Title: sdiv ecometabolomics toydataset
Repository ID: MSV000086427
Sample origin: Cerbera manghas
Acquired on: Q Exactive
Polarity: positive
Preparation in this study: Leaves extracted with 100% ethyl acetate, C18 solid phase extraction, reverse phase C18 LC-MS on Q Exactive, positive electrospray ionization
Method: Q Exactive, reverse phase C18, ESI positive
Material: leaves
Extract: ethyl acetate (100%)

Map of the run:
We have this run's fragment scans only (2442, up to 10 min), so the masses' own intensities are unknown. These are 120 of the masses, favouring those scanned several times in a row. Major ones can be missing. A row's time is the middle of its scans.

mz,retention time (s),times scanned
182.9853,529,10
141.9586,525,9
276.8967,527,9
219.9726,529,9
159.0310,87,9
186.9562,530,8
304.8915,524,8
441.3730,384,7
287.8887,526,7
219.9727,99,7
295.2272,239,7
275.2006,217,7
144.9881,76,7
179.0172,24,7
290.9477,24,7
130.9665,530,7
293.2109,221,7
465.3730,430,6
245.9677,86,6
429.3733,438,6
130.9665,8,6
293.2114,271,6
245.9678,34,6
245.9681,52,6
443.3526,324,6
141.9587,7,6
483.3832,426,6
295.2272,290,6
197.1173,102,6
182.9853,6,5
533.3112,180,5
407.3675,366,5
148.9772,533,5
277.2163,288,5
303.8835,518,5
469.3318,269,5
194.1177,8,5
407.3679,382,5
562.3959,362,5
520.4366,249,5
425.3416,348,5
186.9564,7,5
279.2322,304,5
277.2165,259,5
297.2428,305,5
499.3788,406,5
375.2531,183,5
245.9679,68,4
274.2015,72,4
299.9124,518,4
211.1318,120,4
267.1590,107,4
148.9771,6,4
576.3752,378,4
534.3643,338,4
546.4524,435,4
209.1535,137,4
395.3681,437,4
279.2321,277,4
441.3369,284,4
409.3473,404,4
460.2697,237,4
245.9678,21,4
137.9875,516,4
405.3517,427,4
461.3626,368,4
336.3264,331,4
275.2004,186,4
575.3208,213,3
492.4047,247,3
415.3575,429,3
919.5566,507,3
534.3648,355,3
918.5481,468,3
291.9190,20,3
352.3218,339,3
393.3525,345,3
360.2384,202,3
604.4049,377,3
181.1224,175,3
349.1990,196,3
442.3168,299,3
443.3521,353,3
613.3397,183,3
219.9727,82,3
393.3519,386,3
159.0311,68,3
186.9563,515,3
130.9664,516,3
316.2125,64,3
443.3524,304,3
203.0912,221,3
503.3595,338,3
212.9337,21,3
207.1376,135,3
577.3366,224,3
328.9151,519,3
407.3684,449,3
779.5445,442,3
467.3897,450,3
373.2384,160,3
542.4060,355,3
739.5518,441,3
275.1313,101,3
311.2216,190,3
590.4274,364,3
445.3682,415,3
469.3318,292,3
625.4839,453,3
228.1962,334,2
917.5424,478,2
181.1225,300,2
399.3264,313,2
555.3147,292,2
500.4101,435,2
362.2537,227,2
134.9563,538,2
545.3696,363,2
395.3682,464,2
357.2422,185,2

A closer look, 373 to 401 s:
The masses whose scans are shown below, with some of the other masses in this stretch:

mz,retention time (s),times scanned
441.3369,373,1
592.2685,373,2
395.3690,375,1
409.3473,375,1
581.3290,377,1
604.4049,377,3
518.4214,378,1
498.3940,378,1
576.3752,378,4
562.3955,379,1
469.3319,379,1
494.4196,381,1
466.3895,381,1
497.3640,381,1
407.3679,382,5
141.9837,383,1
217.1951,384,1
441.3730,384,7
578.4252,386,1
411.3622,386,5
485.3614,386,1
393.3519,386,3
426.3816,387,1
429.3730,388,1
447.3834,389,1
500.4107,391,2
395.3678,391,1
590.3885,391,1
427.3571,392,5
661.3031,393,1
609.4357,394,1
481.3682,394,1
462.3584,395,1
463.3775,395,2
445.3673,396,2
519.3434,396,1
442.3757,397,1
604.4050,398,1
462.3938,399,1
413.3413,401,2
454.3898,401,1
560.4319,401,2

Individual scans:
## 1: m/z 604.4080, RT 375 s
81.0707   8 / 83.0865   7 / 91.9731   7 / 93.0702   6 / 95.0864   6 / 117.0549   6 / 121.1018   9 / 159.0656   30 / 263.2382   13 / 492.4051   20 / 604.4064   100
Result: By mass alone: 117.0549 C5H9O3+, 95.0864 C7H11+, 93.0702 C7H9+, 83.0865 C6H11+, 81.0707 C6H9+. Tentative formulas, best first: C31H58NO10+ 0.33.

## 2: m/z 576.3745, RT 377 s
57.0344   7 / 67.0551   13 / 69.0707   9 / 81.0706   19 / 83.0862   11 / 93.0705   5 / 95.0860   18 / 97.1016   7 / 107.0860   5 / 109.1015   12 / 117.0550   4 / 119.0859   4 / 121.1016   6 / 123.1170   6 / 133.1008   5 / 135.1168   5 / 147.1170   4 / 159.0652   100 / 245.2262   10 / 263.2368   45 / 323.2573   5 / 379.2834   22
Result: [M+NH4]+ of C29H50O10; a weak lead is 2,3-diacetyloxypropyl 9,10-diacetyloxyoctadecanoate, CCCCCCCCC(OC(C)=O)C(CCCCCCCC(=O)OCC(COC(C)=O)OC(C)=O)OC(C)=O or something close to it.
Structure candidates for C29H50O10 [M+NH4]+, most likely first:
2,3-diacetyloxypropyl 9,10-diacetyloxyoctadecanoate, CCCCCCCCC(OC(C)=O)C(CCCCCCCC(=O)OCC(COC(C)=O)OC(C)=O)OC(C)=O 0.11
1,3-diacetyloxypropan-2-yl 9,10-diacetyloxyoctadecanoate, CCCCCCCCC(OC(C)=O)C(CCCCCCCC(=O)OC(COC(C)=O)COC(C)=O)OC(C)=O 0.03
not listed 0.86

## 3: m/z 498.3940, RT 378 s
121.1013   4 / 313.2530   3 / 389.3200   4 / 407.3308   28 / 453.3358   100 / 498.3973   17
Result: Composition C32H52NO3+; not identified further.

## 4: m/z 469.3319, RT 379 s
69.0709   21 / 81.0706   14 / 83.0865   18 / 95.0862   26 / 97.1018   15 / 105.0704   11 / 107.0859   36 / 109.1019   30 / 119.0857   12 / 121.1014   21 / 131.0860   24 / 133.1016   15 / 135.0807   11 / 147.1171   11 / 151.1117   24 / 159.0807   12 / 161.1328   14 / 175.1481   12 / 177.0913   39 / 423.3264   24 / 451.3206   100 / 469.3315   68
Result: Composition C30H45O4+; not identified further.

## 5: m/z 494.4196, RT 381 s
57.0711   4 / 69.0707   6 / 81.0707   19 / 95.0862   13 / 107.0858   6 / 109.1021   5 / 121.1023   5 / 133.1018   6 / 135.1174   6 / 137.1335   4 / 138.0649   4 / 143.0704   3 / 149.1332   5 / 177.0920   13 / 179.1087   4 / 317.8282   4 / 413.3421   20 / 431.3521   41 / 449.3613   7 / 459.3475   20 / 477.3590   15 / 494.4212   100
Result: Losses from the precursor: C2H7N to 449.3613. By mass alone: 109.1021 C8H13+, 107.0858 C8H11+, 95.0862 C7H11+, 81.0707 C6H9+, 69.0707 C5H9+.

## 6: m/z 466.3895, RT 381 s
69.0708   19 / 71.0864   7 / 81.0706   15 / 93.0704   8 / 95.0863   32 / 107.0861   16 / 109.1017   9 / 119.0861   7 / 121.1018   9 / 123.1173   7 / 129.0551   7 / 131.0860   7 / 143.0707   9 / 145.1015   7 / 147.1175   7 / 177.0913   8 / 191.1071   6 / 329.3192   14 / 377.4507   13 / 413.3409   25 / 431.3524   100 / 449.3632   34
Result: Composition C28H52NO4+; not identified further.

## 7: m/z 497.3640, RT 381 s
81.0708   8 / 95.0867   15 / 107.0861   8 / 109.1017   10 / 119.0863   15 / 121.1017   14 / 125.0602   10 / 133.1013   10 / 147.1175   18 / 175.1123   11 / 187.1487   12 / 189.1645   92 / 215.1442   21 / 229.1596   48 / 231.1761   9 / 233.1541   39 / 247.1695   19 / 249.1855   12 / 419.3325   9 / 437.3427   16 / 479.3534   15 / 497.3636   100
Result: Composition C32H49O4+; not identified further.

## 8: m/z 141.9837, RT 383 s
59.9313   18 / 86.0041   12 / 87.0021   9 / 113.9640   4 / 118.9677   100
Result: Likely inorganic or metal-containing ion.

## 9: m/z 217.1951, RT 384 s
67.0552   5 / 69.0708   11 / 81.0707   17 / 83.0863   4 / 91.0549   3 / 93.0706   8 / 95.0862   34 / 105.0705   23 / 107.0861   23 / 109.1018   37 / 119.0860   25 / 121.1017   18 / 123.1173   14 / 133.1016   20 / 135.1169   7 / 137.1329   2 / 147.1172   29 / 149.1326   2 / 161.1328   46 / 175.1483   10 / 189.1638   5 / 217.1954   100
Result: Composition C16H25+; not identified further.

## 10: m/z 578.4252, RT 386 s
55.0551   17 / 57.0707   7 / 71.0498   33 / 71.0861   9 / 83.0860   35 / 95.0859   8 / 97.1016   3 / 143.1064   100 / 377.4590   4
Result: By mass alone: 95.0859 C7H11+, 83.0860 C6H11+, 71.0861 C5H11+, 71.0498 C4H7O+, 55.0551 C4H7+. Tentative formulas, best first: C30H60NO9+ 0.35.

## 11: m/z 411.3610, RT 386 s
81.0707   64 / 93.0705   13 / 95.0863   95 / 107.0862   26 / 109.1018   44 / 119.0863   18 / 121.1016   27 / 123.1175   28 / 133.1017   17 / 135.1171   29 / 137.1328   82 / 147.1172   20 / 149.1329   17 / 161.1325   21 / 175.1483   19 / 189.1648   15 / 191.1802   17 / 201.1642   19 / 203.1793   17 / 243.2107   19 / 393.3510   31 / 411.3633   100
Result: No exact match. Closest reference: Betulin, C=C(C)C1CCC2(CO)CCC3(C)C(CCC4C5(C)CCC(O)C(C)(C)C5CCC43C)C12 ([M+H-H2O]+ 425.3778), shifted by -14.0157 (-CH2). Ion formula C29H47O+. The formula is firmer than the structure.

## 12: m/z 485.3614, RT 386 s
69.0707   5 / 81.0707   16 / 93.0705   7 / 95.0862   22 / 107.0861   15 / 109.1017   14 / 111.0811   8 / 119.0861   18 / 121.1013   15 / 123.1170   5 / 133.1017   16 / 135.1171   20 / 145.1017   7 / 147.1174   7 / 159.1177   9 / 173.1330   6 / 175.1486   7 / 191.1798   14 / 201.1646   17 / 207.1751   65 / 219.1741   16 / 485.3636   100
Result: Composition C31H49O4+; not identified further. Class: Prenol lipids.

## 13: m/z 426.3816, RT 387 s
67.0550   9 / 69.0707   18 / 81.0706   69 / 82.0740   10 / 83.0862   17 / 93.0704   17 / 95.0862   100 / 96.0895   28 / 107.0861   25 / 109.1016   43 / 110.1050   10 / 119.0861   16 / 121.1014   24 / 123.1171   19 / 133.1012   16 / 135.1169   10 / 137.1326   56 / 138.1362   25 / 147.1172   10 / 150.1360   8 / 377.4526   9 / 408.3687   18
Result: By mass alone: 137.1326 C10H17+, 109.1016 C8H13+, 107.0861 C8H11+, 95.0862 C7H11+, 81.0706 C6H9+.

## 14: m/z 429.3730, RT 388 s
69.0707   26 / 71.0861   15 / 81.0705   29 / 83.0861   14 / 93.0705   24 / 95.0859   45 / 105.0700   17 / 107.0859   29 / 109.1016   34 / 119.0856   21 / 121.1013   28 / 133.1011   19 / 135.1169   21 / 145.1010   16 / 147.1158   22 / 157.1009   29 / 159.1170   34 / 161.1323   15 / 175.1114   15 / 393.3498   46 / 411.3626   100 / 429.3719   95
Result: Composition C29H49O2+; not identified further. Class: Steroids and steroid derivatives.

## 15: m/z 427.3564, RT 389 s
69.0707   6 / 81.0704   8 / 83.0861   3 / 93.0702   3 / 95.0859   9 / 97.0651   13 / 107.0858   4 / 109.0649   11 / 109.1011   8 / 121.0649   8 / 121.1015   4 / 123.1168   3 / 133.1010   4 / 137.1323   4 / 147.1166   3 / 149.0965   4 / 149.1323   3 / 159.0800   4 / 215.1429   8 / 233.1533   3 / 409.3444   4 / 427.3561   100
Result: Composition C29H47O2+; not identified further. Class: Steroids and steroid derivatives.

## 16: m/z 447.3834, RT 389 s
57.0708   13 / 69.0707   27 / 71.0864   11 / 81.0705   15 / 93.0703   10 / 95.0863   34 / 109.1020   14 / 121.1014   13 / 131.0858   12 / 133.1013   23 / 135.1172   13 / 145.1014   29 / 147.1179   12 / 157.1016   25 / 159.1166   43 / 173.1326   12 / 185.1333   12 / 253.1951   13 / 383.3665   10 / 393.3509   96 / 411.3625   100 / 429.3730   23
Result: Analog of cholestan-6-oxo-3,5-diol (LMST01010126) (CC(C)CCCC(C)C1CCC2C3CC(=O)C4(O)CC(O)CCC4(C)C3CCC12C); mass difference +28.0313, +C2H4. Ion C29H51O3+, neutral C29H50O3. Treat the relationship as a lead only.

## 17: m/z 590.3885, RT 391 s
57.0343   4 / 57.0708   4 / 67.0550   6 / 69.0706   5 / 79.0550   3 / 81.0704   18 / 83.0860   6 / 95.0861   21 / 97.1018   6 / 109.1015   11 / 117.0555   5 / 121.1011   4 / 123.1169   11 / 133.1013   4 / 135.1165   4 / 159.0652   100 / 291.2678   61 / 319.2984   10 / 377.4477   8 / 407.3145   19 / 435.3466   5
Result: By mass alone: 123.1169 C9H15+, 109.1015 C8H13+, 95.0861 C7H11+, 83.0860 C6H11+, 81.0704 C6H9+. Tentative formulas, best first: C30H56NO10+ 0.34.

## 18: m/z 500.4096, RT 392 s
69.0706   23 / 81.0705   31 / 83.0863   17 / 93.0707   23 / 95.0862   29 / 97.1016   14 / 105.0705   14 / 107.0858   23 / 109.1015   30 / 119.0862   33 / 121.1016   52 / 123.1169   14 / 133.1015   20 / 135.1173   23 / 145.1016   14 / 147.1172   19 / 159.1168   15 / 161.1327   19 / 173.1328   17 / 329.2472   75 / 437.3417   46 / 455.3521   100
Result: Composition C32H54NO3+; not identified further.

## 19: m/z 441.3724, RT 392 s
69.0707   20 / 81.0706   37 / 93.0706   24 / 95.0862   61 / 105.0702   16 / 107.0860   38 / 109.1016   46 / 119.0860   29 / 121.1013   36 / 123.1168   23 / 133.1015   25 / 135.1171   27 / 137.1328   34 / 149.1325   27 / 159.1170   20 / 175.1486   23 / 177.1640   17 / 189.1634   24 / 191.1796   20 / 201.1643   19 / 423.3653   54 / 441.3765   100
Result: Likely formula C30H48O2 ([M+H]+, ion C30H49O2+). Class: Prenol lipids.
Structure candidates, most likely first:
Soyaspongenol C, CC1(C)C=CC2(C)CCC3(C)C(=CCC4C5(C)CCC(O)C(C)(CO)C5CCC43C)C2C1 as [M+H]+ 0.20
soyasapogenol B, CC1(C)CC(O)C2(C)CCC3(C)C(=CCC4C5(C)CCC(O)C(C)(CO)C5CCC43C)C2C1 as [M+H-H2O]+ 0.08
CC1C(=O)CCC2C1(C)CCC1C2(C)CCC2(C)C3CC(C)(CO)CCC3(CO)CCC12C as [M+H-H2O]+ 0.03
not listed 0.69

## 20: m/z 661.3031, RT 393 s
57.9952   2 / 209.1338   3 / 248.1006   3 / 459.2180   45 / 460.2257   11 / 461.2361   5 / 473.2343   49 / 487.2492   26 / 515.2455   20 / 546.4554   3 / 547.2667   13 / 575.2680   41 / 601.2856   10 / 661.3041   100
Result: Losses from the precursor: C2H4O2 to 601.2856, C6H10O4 to 515.2455.

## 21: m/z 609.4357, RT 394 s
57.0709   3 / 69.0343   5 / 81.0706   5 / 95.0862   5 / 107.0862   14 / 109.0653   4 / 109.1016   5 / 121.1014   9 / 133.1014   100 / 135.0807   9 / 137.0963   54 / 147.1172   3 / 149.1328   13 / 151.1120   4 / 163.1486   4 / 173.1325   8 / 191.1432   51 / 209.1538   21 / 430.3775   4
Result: Likely formula C35H60O8 ([M+H]+, ion C35H61O8+). A better scan would help confirm this.

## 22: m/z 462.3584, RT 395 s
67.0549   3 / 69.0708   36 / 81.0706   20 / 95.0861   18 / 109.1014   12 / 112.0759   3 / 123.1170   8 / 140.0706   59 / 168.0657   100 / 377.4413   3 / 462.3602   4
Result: By mass alone: 123.1170 C9H15+, 109.1014 C8H13+, 95.0861 C7H11+, 81.0706 C6H9+, 69.0708 C5H9+.

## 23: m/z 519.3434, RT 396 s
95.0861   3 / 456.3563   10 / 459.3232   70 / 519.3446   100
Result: Losses from the precursor: C2H4O2 to 459.3232. Ion formula probably C34H47O4+. Possibly formed in the source.

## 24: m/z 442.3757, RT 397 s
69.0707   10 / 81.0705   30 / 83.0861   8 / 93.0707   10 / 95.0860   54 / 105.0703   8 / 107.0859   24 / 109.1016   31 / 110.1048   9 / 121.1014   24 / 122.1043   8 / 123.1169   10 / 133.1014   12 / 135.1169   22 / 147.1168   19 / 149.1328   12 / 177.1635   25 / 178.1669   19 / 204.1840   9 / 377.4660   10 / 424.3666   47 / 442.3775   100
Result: Losses from the precursor: H2O to 424.3666. Composition C30H49O2+; not identified further. Class: Prenol lipids. The selected precursor is its M+1 isotope peak.

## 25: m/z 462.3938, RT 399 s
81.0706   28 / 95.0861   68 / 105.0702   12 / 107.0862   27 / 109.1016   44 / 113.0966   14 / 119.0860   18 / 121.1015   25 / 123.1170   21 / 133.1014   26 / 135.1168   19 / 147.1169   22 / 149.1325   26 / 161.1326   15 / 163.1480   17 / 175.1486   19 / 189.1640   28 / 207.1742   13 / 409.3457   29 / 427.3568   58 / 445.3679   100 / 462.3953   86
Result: Composition C29H52NO3+; not identified further.

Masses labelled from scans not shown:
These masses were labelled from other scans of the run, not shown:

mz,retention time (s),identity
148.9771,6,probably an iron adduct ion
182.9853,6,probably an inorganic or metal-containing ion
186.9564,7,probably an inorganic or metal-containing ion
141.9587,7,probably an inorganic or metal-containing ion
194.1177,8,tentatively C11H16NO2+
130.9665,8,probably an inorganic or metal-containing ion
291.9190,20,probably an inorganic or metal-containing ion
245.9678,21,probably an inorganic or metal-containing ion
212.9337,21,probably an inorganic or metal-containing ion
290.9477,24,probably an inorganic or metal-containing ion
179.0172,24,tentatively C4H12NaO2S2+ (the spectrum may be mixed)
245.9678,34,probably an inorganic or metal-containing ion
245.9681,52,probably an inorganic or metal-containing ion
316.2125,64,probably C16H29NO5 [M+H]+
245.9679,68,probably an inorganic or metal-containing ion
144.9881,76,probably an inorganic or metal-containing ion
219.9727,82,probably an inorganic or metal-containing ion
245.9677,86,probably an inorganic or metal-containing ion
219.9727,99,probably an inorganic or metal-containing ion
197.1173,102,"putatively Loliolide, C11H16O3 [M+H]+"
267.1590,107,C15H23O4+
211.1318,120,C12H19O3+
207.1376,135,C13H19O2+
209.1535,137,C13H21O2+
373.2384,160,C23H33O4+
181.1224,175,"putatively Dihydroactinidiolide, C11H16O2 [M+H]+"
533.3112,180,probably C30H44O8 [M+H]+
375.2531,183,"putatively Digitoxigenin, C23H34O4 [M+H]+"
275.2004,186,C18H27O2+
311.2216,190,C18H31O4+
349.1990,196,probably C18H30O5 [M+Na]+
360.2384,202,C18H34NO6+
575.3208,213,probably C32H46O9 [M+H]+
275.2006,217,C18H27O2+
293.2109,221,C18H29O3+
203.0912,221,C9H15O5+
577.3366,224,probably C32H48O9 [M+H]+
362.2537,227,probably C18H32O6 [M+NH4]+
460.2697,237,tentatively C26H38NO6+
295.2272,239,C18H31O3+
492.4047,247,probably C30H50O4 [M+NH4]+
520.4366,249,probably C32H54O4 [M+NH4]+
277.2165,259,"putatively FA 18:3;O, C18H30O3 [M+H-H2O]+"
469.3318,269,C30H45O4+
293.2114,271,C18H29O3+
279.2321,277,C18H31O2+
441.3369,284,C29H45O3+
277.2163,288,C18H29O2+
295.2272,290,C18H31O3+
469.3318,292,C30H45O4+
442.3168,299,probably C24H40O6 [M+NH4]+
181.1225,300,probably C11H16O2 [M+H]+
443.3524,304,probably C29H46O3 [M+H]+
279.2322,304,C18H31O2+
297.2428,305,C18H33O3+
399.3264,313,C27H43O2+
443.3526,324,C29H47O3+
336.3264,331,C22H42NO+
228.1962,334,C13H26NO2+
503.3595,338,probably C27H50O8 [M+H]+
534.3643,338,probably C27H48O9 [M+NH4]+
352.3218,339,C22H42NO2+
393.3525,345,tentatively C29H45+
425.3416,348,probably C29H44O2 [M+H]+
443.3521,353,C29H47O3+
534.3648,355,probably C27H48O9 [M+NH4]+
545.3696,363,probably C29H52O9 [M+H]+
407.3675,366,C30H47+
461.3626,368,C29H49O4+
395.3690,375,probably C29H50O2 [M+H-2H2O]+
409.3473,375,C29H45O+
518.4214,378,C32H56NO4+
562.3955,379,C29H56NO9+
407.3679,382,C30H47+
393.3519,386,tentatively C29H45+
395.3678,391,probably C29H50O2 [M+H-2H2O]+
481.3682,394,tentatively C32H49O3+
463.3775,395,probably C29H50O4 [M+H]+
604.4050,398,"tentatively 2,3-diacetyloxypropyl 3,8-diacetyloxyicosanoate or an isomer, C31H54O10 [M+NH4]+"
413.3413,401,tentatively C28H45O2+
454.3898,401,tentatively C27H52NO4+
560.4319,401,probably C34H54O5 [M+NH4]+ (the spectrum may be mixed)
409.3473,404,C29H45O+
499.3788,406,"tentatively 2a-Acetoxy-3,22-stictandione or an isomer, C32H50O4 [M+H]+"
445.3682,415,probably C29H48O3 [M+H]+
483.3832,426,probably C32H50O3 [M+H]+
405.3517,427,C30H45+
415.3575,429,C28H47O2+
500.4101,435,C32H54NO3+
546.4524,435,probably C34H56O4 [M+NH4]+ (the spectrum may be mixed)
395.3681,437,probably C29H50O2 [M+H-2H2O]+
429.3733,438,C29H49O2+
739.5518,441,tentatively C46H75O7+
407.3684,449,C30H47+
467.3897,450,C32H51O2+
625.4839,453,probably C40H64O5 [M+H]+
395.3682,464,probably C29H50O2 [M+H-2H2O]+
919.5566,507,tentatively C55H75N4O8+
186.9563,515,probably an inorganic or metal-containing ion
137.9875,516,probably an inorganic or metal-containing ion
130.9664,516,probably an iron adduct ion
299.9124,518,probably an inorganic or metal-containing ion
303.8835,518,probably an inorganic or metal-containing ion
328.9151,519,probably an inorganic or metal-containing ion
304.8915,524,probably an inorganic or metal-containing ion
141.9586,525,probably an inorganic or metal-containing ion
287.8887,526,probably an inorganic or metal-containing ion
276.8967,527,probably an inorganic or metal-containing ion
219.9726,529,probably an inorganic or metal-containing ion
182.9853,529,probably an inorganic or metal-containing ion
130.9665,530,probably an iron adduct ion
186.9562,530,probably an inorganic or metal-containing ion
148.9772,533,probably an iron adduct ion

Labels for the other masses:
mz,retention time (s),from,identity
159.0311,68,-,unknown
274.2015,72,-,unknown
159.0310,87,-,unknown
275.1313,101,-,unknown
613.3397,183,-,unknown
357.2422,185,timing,probably [M+H-H2O]+ of the molecule that gives 375.2531 (putatively Digitoxigenin)
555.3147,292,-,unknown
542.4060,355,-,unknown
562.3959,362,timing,probably [M+NH4]+ of the molecule that gives 545.3696 (C29H52O9)
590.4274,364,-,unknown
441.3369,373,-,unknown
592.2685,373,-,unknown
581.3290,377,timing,probably [M+Na]+ of the molecule that gives 576.3752 (C29H50O10)
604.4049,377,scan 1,unknown
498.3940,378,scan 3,C32H52NO3+
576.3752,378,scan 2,"tentatively 2,3-diacetyloxypropyl 9,10-diacetyloxyoctadecanoate or an isomer, C29H50O10 [M+NH4]+"
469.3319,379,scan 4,C30H45O4+
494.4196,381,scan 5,unknown
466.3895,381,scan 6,C28H52NO4+
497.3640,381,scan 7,C32H49O4+
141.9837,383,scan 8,probably an inorganic or metal-containing ion
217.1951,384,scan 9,C16H25+
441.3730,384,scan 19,probably C30H48O2 [M+H]+
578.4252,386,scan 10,unknown
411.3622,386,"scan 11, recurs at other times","C29H47O+ (perhaps background, or a peak's tail)"
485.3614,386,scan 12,C31H49O4+
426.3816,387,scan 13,unknown
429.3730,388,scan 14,C29H49O2+
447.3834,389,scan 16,C29H51O3+
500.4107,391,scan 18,C32H54NO3+
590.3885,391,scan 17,unknown
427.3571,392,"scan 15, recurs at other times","C29H47O2+ (perhaps background, or a peak's tail)"
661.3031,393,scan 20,unknown
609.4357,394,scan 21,probably C35H60O8 [M+H]+
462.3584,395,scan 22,unknown
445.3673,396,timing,probably [M+H-H2O]+ of the molecule that gives 463.3775 (C29H50O4)
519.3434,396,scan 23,tentatively C34H47O4+
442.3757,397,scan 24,perhaps an isotope peak of C30H49O2+
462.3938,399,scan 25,C29H52NO3+
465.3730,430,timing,probably [M+H-H2O]+ of the molecule that gives 483.3832 (C32H50O3)
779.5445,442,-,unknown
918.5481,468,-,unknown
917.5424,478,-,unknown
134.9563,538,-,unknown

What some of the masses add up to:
- At 183 s, 2 masses probably come from one molecule, putatively Digitoxigenin (C23H34O4): 375.2531 [M+H]+ and 357.2422 [M+H-H2O]+.
- At 363 s, 2 masses probably come from one molecule, C29H52O9: 545.3696 [M+H]+ and 562.3959 [M+NH4]+.
- At 378 s, 2 masses probably come from one molecule, tentatively 2,3-diacetyloxypropyl 9,10-diacetyloxyoctadecanoate or an isomer (C29H50O10): 576.3752 [M+NH4]+ and 581.3290 [M+Na]+.
- At 395 s, 2 masses probably come from one molecule, C29H50O4: 463.3775 [M+H]+ and 445.3673 [M+H-H2O]+.
- At 426 s, 2 masses probably come from one molecule, C32H50O3: 483.3832 [M+H]+ and 465.3730 [M+H-H2O]+.